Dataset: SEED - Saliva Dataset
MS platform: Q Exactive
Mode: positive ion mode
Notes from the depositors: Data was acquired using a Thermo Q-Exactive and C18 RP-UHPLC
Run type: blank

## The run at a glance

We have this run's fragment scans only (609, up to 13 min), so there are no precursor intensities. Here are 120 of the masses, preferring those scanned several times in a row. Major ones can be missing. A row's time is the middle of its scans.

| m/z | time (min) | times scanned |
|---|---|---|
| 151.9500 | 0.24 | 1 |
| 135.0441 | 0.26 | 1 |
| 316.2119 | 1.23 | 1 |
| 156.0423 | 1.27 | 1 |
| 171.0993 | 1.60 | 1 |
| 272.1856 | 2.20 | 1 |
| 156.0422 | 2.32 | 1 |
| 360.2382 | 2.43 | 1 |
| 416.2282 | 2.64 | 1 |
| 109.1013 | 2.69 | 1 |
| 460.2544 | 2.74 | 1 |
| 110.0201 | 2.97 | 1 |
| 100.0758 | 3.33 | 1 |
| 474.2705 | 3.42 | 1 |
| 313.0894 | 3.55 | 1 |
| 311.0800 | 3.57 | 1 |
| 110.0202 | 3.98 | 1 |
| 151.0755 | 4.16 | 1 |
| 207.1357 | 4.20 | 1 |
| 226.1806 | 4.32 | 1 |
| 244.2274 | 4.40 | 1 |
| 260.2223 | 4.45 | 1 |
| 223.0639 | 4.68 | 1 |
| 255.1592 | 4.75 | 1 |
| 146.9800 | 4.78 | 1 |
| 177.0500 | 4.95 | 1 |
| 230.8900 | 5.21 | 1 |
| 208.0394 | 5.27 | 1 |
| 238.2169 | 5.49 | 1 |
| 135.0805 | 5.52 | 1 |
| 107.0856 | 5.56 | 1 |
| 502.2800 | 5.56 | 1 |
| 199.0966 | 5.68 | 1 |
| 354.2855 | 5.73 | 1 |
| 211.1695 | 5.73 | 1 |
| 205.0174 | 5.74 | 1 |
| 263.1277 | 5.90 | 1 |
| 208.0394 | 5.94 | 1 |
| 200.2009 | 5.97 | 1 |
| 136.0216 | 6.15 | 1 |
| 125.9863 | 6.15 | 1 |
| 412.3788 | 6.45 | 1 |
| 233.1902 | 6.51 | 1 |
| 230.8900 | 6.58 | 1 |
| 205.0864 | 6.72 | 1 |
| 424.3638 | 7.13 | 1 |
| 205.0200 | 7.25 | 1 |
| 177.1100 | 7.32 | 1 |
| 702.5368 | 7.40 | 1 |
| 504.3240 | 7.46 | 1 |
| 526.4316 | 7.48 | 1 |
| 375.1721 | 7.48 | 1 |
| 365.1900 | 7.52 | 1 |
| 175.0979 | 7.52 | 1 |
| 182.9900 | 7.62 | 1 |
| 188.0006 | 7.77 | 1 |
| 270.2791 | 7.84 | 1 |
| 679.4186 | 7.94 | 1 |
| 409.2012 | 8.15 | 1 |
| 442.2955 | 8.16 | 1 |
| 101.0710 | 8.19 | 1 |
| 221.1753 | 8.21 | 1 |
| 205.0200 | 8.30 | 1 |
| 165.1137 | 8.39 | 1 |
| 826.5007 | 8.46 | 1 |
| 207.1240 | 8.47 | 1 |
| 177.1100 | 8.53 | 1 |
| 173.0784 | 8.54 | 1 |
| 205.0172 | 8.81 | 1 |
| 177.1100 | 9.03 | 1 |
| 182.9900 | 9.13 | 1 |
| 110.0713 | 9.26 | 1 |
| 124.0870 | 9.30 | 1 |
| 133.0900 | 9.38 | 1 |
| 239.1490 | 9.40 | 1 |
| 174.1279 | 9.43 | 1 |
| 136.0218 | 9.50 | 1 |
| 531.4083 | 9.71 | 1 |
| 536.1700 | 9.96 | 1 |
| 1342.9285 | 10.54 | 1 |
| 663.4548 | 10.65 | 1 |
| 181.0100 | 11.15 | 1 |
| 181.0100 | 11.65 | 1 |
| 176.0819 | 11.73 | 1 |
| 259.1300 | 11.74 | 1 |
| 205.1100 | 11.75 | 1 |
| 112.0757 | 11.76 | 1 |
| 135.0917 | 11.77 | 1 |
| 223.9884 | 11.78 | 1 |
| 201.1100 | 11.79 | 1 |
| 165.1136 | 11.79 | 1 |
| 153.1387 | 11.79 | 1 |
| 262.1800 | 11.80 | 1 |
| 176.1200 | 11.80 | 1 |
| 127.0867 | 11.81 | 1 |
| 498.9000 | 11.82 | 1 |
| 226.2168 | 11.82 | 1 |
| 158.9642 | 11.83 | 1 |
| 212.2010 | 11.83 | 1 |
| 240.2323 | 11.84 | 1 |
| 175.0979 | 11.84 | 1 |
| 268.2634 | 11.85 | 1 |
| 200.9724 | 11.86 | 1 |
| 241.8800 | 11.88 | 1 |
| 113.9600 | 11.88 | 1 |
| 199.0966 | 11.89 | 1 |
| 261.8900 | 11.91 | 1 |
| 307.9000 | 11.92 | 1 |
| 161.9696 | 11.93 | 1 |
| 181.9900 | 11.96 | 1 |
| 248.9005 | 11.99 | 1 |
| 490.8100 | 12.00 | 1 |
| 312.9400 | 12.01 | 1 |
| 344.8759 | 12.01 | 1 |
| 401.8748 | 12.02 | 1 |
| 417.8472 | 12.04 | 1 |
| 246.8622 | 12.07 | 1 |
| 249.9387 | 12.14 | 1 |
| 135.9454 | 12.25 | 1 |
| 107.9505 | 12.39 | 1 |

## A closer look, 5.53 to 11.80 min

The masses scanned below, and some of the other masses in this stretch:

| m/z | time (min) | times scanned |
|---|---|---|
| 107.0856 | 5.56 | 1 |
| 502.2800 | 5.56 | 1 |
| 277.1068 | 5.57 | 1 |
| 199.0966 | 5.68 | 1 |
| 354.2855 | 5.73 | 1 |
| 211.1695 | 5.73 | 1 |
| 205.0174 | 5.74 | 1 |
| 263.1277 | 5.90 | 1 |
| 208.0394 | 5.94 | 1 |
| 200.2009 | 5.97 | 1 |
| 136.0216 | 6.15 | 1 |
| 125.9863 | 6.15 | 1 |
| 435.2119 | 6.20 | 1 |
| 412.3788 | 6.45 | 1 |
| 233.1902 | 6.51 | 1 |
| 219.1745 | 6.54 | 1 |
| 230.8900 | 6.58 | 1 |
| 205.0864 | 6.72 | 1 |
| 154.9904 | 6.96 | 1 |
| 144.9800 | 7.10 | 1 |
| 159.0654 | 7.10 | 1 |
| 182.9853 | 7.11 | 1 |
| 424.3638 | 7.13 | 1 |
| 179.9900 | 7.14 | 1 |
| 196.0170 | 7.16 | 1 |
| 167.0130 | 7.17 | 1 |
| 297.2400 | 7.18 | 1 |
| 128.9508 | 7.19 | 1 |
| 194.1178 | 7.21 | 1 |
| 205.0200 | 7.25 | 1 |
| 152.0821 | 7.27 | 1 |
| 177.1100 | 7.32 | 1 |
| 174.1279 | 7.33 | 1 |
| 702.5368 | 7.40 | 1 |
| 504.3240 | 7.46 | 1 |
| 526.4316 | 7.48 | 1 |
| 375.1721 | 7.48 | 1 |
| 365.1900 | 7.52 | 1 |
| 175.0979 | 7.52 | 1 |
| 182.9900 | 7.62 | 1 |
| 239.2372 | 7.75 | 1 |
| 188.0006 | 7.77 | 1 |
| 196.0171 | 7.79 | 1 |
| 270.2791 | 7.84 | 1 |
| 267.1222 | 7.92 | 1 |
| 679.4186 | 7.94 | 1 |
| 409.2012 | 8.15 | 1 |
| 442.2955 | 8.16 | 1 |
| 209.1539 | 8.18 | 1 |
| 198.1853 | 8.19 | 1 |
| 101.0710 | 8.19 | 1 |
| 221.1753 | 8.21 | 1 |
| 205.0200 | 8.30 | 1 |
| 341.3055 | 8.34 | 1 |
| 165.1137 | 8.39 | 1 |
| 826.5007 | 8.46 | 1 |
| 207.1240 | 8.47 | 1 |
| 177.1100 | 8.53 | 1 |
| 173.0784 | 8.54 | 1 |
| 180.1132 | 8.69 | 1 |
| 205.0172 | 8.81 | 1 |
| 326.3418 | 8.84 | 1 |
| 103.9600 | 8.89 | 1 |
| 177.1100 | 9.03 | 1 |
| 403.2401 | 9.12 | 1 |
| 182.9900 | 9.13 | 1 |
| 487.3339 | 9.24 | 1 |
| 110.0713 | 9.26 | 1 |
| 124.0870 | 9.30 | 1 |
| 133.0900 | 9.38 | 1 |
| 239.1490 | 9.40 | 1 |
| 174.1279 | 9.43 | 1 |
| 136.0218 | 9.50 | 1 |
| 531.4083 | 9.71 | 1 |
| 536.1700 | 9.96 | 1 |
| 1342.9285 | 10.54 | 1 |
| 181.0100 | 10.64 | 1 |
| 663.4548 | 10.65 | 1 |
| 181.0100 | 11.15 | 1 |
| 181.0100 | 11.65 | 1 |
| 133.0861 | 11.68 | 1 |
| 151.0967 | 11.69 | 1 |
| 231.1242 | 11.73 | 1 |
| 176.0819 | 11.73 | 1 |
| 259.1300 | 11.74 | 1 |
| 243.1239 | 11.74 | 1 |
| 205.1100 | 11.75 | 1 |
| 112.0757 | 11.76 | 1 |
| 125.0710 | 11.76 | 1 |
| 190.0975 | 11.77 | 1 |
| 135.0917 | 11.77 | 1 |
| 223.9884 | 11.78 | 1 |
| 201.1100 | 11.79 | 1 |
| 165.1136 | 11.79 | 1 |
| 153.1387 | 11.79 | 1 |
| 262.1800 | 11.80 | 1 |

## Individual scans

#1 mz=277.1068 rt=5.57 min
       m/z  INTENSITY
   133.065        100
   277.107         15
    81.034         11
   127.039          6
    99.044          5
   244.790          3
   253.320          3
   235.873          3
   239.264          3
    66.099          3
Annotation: Composition C15H17O5+; not identified further. (p = 0.99).
Peak formulas, by exact mass:
  81.034 = C5H5O+
  99.044 = C5H7O2+
  127.039 = C6H7O3+
  133.065 = C9H9O+
  277.107 = C15H17O5+ (precursor)

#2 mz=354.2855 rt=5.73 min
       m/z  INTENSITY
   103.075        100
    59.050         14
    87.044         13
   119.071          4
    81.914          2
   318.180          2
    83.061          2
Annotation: Likely formula C17H36O6 ([M+NH4]+, ion C17H40NO6+). (p = 0.93).
Peak formulas, by exact mass:
  59.050 = C3H7O+
  87.044 = C4H7O2+
  103.075 = C5H11O2+
Candidates for C17H36O6 [M+NH4]+, with the chance of each:
  CCCCOCCOCCOCOCCOCCOCCCC 42%
  not listed 58%

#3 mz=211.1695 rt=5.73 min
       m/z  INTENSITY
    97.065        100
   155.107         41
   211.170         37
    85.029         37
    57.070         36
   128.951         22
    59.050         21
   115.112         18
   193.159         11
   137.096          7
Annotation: Composition C13H23O2+; not identified further. (p = 1.00).
Peak formulas, by exact mass:
  57.070 = C4H9+
  59.050 = C3H7O+
  85.029 = C4H5O2+
  97.065 = C6H9O+
  115.112 = C7H15O+
  137.096 = C9H13O+
  155.107 = C9H15O2+
  193.159 = C13H21O+
  211.170 = C13H23O2+ (precursor)

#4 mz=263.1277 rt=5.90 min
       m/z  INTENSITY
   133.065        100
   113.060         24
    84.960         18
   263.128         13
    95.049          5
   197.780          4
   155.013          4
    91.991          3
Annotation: Composition C15H19O4+; not identified further. (p = 1.00).
Peak formulas, by exact mass:
  95.049 = C6H7O+
  113.060 = C6H9O2+
  133.065 = C9H9O+
  263.128 = C15H19O4+ (precursor)

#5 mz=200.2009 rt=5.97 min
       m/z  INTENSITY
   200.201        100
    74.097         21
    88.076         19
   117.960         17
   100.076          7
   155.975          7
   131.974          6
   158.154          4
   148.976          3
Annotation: Likely formula C12H25NO ([M+H]+, ion C12H26NO+). (p = 0.91). Class: Fatty Acyls.
Peak formulas, by exact mass:
  74.097 = C4H12N+
  88.076 = C4H10NO+
  100.076 = C5H10NO+
  158.154 = C9H20NO+
  200.201 = C12H26NO+ (precursor)
Candidates for C12H25NO [M+H]+, with the chance of each:
  N,N-diethyloctanamide, CCCCCCCC(=O)N(CC)CC 9%
  Dodecanamide, CCCCCCCCCCCC(N)=O 7%
  not listed 84%

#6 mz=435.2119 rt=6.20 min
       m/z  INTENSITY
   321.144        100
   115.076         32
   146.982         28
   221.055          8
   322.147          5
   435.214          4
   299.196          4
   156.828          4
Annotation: Likely formula C18H37O8P ([M+Na]+, ion C18H37NaO8P+). (p = 0.98). Class: Organic phosphoric acids and derivatives.
Peak formulas, by exact mass:
  115.076 = C6H11O2+
  146.982 = C2H5NaO4P+
  221.055 = C6H15NaO5P+
  321.144 = C12H27NaO6P+
  435.214 = C18H37NaO8P+ (precursor)
Candidates for C18H37O8P [M+Na]+, with the chance of each:
  bis(2-butoxyethyl) 2-(4-oxobutoxy)ethyl phosphate, CCCCOCCOP(=O)(OCCOCCCC)OCCOCCCC=O 11%
  CCCCOCCOP(=O)(OCCOCCCC)OCCOC(=O)CCC (in silico) 8%
  CCCCOCCOP(=O)(OCCOCCCC)OCCOC(=O)C(C)C (in silico) 3%
  not listed 78%

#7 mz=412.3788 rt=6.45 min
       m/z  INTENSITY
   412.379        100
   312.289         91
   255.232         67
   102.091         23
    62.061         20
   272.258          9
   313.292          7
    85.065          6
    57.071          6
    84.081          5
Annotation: Likely formula C25H49NO3 ([M+H]+, ion C25H50NO3+). (p = 0.88). Class: Fatty Acyls.
Peak formulas, by exact mass:
  57.071 = C4H9+
  62.061 = C2H8NO+
  84.081 = C5H10N+
  85.065 = C5H9O+
  102.091 = C5H12NO+
  255.232 = C16H31O2+
  272.258 = C16H34NO2+
  312.289 = C19H38NO2+
  412.379 = C25H50NO3+ (precursor)
Candidates for C25H49NO3 [M+H]+, with the chance of each:
  CCCCCCCCCCCCCC(=O)OCCN1C(C)(C)CC(O)CC1(C)C (in silico) 18%
  not listed 82%

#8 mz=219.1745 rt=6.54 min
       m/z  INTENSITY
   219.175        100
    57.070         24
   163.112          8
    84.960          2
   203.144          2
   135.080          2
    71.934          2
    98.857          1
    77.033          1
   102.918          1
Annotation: Likely formula C15H22O ([M+H]+, ion C15H23O+). (p = 0.97).
Peak formulas, by exact mass:
  57.070 = C4H9+
  135.080 = C9H11O+
  163.112 = C11H15O+
  203.144 = C14H19O+
  219.175 = C15H23O+ (precursor)
Candidates for C15H22O [M+H]+, with the chance of each:
  3,5-Di-tert-butylbenzaldehyde, CC(C)(C)c1cc(C=O)cc(C(C)(C)C)c1 13%
  not listed 87%

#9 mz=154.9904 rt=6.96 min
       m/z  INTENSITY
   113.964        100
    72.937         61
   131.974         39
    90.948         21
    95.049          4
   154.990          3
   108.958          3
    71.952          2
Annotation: Likely inorganic or metal-containing ion. (p = 0.80)

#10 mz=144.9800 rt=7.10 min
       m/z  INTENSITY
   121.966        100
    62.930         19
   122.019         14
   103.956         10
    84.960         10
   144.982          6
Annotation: Likely inorganic or metal-containing ion. (p = 0.80)

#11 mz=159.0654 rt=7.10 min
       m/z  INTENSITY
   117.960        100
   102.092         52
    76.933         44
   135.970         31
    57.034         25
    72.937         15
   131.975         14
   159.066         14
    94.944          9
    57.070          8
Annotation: Ion formula probably C7H11O4+. A better scan would help confirm this. Some main peaks are unassigned, so the spectrum may be mixed.

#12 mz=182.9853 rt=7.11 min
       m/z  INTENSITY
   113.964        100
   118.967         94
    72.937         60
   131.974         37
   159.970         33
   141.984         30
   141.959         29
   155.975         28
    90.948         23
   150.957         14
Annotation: Likely inorganic or metal-containing ion. (p = 0.80)

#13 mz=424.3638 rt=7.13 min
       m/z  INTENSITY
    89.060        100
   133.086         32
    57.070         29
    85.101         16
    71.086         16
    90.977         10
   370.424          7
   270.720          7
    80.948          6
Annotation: [M+NH4]+ of C22H46O6; a weak lead is Laureth-5, CCCCCCCCCCCCOCCOCCOCCOCCOCCO or something close to it. (p = 0.66). Class: Organooxygen compounds.
Peak formulas, by exact mass:
  57.070 = C4H9+
  71.086 = C5H11+
  85.101 = C6H13+

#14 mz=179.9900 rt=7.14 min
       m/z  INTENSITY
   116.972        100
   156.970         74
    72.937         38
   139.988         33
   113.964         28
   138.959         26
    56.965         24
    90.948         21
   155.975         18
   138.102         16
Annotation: Likely inorganic or metal-containing ion. (p = 0.80)

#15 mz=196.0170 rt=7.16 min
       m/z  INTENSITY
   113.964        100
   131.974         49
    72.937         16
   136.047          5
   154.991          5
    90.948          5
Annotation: Likely inorganic or metal-containing ion. (p = 0.80)

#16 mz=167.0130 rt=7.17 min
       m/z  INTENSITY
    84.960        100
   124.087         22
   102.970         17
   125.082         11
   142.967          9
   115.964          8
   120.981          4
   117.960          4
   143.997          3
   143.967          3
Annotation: Likely inorganic or metal-containing ion. (p = 0.80)

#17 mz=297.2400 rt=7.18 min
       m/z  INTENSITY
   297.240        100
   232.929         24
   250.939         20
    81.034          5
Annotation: Likely inorganic or metal-containing ion. A better scan would help confirm this. (p = 0.78)

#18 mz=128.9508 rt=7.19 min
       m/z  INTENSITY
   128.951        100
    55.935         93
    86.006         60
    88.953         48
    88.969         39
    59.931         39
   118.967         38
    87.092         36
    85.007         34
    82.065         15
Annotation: Likely inorganic or metal-containing ion. (p = 0.80)

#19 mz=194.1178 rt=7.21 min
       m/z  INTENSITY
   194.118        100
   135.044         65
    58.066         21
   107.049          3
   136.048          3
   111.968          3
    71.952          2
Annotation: [M]+ of C11H16NO2; best candidate, uncertain: (4-carboxyphenyl)methyl-trimethylazanium, C[N+](C)(C)Cc1ccc(C(=O)O)cc1. (p = 0.58).
Peak formulas, by exact mass:
  58.066 = C3H8N+
  107.049 = C7H7O+
  135.044 = C8H7O2+
  194.118 = C11H16NO2+ (precursor)
Candidates for C11H16NO2 [M]+, with the chance of each:
  (4-carboxyphenyl)methyl-trimethylazanium, C[N+](C)(C)Cc1ccc(C(=O)O)cc1 58%
  (3-carboxyphenyl)methyl-trimethylazanium, C[N+](C)(C)Cc1cccc(C(=O)O)c1 6%
  not listed 36%

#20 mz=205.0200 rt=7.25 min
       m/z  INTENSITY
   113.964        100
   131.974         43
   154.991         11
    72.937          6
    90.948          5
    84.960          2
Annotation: Likely inorganic or metal-containing ion. (p = 0.80)

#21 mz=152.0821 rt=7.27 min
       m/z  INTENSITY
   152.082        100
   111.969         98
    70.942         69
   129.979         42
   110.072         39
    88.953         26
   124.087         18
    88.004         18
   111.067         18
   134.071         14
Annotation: Ion formula probably C7H10N3O+. A better scan would help confirm this.

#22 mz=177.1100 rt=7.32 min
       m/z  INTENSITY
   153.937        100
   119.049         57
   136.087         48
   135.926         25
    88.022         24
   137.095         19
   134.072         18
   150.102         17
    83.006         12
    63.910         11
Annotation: No confident formula. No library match.

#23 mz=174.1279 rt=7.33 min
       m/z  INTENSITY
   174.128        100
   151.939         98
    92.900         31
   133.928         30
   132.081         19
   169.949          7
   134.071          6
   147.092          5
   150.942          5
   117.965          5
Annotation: Ion formula probably C12H16N+.

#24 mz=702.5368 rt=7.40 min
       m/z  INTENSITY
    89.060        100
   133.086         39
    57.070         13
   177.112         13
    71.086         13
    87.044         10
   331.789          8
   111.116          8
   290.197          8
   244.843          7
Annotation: Likely formula C35H72O12 ([M+NH4]+, ion C35H76NO12+). (p = 0.92).
Peak formulas, by exact mass:
  57.070 = C4H9+
  71.086 = C5H11+
  87.044 = C4H7O2+
  89.060 = C4H9O2+
  111.116 = C8H15+
  133.086 = C6H13O3+
  177.112 = C8H17O4+
  290.197 = C14H28NO5+

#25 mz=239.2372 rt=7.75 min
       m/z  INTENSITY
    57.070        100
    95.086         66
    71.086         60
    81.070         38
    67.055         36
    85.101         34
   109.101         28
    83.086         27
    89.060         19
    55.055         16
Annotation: Composition C16H31O+; not identified further. (p = 1.00). Class: Fatty Acyls.
Peak formulas, by exact mass:
  55.055 = C4H7+
  57.070 = C4H9+
  67.055 = C5H7+
  71.086 = C5H11+
  81.070 = C6H9+
  83.086 = C6H11+
  85.101 = C6H13+
  95.086 = C7H11+
  109.101 = C8H13+

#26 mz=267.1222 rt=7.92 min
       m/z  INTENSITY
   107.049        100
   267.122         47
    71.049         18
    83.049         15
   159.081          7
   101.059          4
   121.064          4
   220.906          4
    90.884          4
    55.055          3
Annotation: Composition C14H19O5+; not identified further. (p = 0.99).
Peak formulas, by exact mass:
  71.049 = C4H7O+
  83.049 = C5H7O+
  101.059 = C5H9O2+
  107.049 = C7H7O+
  159.081 = C11H11O+
  267.122 = C14H19O5+ (precursor)

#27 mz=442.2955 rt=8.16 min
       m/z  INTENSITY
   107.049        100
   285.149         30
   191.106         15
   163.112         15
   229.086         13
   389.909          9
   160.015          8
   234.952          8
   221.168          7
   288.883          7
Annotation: Likely formula C27H36O4 ([M+NH4]+, ion C27H40NO4+). (p = 0.93). Class: Benzene and substituted derivatives.
Peak formulas, by exact mass:
  107.049 = C7H7O+
  163.112 = C11H15O+
  191.106 = C12H15O2+
  229.086 = C14H13O3+
  285.149 = C18H21O3+

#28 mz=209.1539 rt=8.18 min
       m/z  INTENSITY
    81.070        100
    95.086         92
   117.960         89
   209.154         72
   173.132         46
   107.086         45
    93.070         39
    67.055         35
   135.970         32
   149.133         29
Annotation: Composition C13H21O2+; not identified further. (p = 1.00).
Peak formulas, by exact mass:
  67.055 = C5H7+
  81.070 = C6H9+
  93.070 = C7H9+
  95.086 = C7H11+
  107.086 = C8H11+
  149.133 = C11H17+
  173.132 = C13H17+
  209.154 = C13H21O2+ (precursor)

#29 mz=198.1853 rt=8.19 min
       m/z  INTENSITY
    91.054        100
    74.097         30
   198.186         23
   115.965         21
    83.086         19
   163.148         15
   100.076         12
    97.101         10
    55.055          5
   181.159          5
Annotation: Composition C12H24NO+; not identified further. (p = 0.99).
Peak formulas, by exact mass:
  55.055 = C4H7+
  74.097 = C4H12N+
  83.086 = C6H11+
  91.054 = C7H7+
  97.101 = C7H13+
  100.076 = C5H10NO+
  163.148 = C12H19+
  181.159 = C12H21O+
  198.186 = C12H24NO+ (precursor)

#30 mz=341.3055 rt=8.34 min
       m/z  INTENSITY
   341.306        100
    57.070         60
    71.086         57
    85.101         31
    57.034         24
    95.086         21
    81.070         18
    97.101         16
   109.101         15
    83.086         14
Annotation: Composition C21H41O3+; not identified further. (p = 1.00).
Peak formulas, by exact mass:
  57.034 = C3H5O+
  57.070 = C4H9+
  71.086 = C5H11+
  81.070 = C6H9+
  83.086 = C6H11+
  85.101 = C6H13+
  95.086 = C7H11+
  97.101 = C7H13+
  109.101 = C8H13+
  341.306 = C21H41O3+ (precursor)

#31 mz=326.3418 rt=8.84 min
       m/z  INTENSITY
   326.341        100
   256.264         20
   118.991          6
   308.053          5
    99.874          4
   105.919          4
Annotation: Composition C21H44NO+; not identified further. (p = 0.91).
Peak formulas, by exact mass:
  256.264 = C16H34NO+
  326.341 = C21H44NO+ (precursor)

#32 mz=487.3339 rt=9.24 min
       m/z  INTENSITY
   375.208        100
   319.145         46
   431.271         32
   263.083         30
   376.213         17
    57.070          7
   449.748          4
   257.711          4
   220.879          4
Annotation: Likely formula C30H47O3P ([M+H]+, ion C30H48O3P+). (p = 0.97). Class: Benzene and substituted derivatives.
Peak formulas, by exact mass:
  57.070 = C4H9+
  263.083 = C14H16O3P+
  319.145 = C18H24O3P+
  375.208 = C22H32O3P+
  431.271 = C26H40O3P+
Candidates for C30H47O3P [M+H]+, with the chance of each:
  CCP(=O)(Oc1ccc(C(C)(C)C)cc1C(C)(C)C)Oc1ccc(C(C)(C)C)cc1C(C)(C)C (in silico) 8%
  bis(2,4-ditert-butyl-6-methylphenyl) hydrogen phosphite, Cc1cc(C(C)(C)C)cc(C(C)(C)C)c1OP(O)Oc1c(C)cc(C(C)(C)C)cc1C(C)(C)C 6%
  bis(2,4-ditert-butylphenyl) ethyl phosphite, CCOP(Oc1ccc(C(C)(C)C)cc1C(C)(C)C)Oc1ccc(C(C)(C)C)cc1C(C)(C)C 4%
  bis(2,6-ditert-butyl-4-methylphenyl) hydrogen phosphite, Cc1cc(C(C)(C)C)c(OP(O)Oc2c(C(C)(C)C)cc(C)cc2C(C)(C)C)c(C(C)(C)C)c1 4%
  not listed 78%

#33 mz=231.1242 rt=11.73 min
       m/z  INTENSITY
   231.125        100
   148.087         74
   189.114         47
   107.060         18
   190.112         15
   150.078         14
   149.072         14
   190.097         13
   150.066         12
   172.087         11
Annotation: Likely formula C12H14N4O ([M+H]+, ion C12H15N4O+). (p = 0.74).
Peak formulas, by exact mass:
  107.060 = C6H7N2+
  148.087 = C8H10N3+
  150.066 = C7H8N3O+
  172.087 = C10H10N3+
  189.114 = C10H13N4+
  190.097 = C10H12N3O+
  231.125 = C12H15N4O+ (precursor)

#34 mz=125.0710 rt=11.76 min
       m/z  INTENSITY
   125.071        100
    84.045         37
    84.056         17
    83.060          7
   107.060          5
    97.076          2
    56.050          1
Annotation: Composition C6H9N2O+; not identified further. (p = 1.00). Class: Diazines.
Peak formulas, by exact mass:
  83.060 = C4H7N2+
  84.045 = C4H6NO+
  97.076 = C5H9N2+
  107.060 = C6H7N2+
  125.071 = C6H9N2O+ (precursor)

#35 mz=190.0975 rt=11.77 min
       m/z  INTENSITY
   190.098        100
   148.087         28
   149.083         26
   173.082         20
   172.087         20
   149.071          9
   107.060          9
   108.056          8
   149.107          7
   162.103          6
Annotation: Composition C10H12N3O+; not identified further. (p = 1.00).
Peak formulas, by exact mass:
  107.060 = C6H7N2+
  108.056 = C5H6N3+
  148.087 = C8H10N3+
  149.071 = C8H9N2O+
  162.103 = C9H12N3+
  172.087 = C10H10N3+
  190.098 = C10H12N3O+ (precursor)

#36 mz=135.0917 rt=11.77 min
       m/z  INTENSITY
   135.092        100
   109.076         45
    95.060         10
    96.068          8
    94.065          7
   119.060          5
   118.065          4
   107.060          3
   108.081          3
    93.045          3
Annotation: Composition C8H11N2+; not identified further. (p = 1.00).
Peak formulas, by exact mass:
  93.045 = C5H5N2+
  94.065 = C6H8N+
  95.060 = C5H7N2+
  107.060 = C6H7N2+
  108.081 = C7H10N+
  109.076 = C6H9N2+
  118.065 = C8H8N+
  119.060 = C7H7N2+
  135.092 = C8H11N2+ (precursor)

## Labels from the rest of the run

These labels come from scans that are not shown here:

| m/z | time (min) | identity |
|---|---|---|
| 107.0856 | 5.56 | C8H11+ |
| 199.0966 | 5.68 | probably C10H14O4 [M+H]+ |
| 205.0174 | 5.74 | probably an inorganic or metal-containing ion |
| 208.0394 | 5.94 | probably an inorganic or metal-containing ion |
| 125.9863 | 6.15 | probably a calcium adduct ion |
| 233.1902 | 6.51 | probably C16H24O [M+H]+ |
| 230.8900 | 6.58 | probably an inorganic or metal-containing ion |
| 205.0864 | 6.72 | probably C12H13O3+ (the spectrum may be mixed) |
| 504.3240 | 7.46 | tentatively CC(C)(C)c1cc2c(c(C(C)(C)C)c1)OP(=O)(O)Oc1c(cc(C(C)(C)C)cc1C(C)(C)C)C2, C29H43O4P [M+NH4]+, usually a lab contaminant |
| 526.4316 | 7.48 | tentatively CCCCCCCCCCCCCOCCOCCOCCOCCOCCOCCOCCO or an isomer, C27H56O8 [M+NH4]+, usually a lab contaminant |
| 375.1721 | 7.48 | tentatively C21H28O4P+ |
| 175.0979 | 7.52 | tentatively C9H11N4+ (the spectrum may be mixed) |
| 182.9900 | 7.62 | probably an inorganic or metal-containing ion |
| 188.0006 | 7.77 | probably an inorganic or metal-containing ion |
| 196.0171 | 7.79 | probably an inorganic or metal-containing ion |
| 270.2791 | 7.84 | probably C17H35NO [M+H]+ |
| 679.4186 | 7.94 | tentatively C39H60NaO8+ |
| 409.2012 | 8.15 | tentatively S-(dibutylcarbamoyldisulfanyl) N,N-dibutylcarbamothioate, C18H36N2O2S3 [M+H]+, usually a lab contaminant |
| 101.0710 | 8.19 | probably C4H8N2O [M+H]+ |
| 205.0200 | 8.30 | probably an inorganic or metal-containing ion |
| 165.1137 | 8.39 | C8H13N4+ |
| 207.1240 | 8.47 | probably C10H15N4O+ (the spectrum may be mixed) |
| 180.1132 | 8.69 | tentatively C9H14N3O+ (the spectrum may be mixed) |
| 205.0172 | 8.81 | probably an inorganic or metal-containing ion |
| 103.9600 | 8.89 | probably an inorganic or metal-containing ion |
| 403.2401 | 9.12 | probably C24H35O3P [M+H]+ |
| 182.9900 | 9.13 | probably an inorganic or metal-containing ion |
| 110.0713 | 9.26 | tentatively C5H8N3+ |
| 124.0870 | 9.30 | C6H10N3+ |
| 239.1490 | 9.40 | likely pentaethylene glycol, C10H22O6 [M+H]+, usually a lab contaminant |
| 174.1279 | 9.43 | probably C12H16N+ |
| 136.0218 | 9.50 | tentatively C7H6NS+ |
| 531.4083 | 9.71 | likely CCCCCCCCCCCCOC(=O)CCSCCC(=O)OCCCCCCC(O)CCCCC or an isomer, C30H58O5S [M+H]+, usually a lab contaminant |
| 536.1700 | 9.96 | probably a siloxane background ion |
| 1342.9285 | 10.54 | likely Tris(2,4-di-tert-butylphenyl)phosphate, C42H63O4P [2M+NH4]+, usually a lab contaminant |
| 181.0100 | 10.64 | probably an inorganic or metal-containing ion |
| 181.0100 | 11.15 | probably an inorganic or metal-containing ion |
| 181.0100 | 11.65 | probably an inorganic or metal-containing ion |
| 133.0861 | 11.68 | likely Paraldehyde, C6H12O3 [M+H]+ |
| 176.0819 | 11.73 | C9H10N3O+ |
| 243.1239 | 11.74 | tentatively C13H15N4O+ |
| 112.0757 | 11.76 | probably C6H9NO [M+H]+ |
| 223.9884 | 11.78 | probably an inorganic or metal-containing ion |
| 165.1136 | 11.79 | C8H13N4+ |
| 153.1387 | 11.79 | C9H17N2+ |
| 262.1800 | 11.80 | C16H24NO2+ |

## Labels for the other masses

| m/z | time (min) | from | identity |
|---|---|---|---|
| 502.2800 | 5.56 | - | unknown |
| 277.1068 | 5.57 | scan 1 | C15H17O5+ |
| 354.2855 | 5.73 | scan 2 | probably C17H36O6 [M+NH4]+ |
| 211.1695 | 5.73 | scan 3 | C13H23O2+ |
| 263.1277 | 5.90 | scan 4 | C15H19O4+ |
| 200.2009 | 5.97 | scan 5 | probably C12H25NO [M+H]+ |
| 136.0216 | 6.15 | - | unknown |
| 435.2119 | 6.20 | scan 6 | probably C18H37O8P [M+Na]+ |
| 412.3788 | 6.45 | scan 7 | probably C25H49NO3 [M+H]+ |
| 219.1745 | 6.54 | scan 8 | probably C15H22O [M+H]+ |
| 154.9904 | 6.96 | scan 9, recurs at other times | probably an inorganic or metal-containing ion (perhaps background, or a peak's tail) |
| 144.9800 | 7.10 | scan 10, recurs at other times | probably an inorganic or metal-containing ion (perhaps background, or a peak's tail) |
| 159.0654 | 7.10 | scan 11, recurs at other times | tentatively C7H11O4+ (the spectrum may be mixed) (perhaps background, or a peak's tail) |
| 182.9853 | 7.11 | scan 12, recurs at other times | probably an inorganic or metal-containing ion (perhaps background, or a peak's tail) |
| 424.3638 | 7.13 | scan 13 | tentatively Laureth-5 or an isomer, C22H46O6 [M+NH4]+, usually a lab contaminant |
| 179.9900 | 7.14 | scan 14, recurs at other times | probably an inorganic or metal-containing ion (perhaps background, or a peak's tail) |
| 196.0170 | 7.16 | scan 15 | probably an inorganic or metal-containing ion |
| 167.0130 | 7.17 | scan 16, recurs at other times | probably an inorganic or metal-containing ion (perhaps background, or a peak's tail) |
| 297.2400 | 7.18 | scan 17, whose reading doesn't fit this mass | unknown |
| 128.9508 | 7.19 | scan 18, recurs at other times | probably an inorganic or metal-containing ion (perhaps background, or a peak's tail) |
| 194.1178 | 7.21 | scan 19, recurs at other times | tentatively (4-carboxyphenyl)methyl-trimethylazanium, C11H16NO2 [M]+, usually a lab contaminant (perhaps background, or a peak's tail) |
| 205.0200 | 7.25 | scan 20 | probably an inorganic or metal-containing ion |
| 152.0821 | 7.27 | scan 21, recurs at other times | tentatively C7H10N3O+ (perhaps background, or a peak's tail) |
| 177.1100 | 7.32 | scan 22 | unknown |
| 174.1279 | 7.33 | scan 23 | tentatively C12H16N+ |
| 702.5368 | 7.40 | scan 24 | probably C35H72O12 [M+NH4]+ |
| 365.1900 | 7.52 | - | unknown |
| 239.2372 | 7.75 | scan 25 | C16H31O+ |
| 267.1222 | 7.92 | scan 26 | C14H19O5+ |
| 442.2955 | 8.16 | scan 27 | probably C27H36O4 [M+NH4]+ |
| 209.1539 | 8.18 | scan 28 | C13H21O2+ |
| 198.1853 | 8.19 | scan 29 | C12H24NO+ |
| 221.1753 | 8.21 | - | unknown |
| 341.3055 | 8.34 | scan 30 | C21H41O3+ |
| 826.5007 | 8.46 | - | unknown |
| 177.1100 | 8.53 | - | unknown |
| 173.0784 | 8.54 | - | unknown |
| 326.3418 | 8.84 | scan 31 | C21H44NO+ |
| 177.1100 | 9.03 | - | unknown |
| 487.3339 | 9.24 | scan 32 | probably C30H47O3P [M+H]+ |
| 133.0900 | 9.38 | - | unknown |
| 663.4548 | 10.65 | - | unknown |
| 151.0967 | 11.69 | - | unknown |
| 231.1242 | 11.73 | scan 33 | probably C12H14N4O [M+H]+ |
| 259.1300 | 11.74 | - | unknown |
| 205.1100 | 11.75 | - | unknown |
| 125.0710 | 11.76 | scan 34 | C6H9N2O+ |
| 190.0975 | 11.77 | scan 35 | C10H12N3O+ |
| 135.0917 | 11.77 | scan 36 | C8H11N2+ |
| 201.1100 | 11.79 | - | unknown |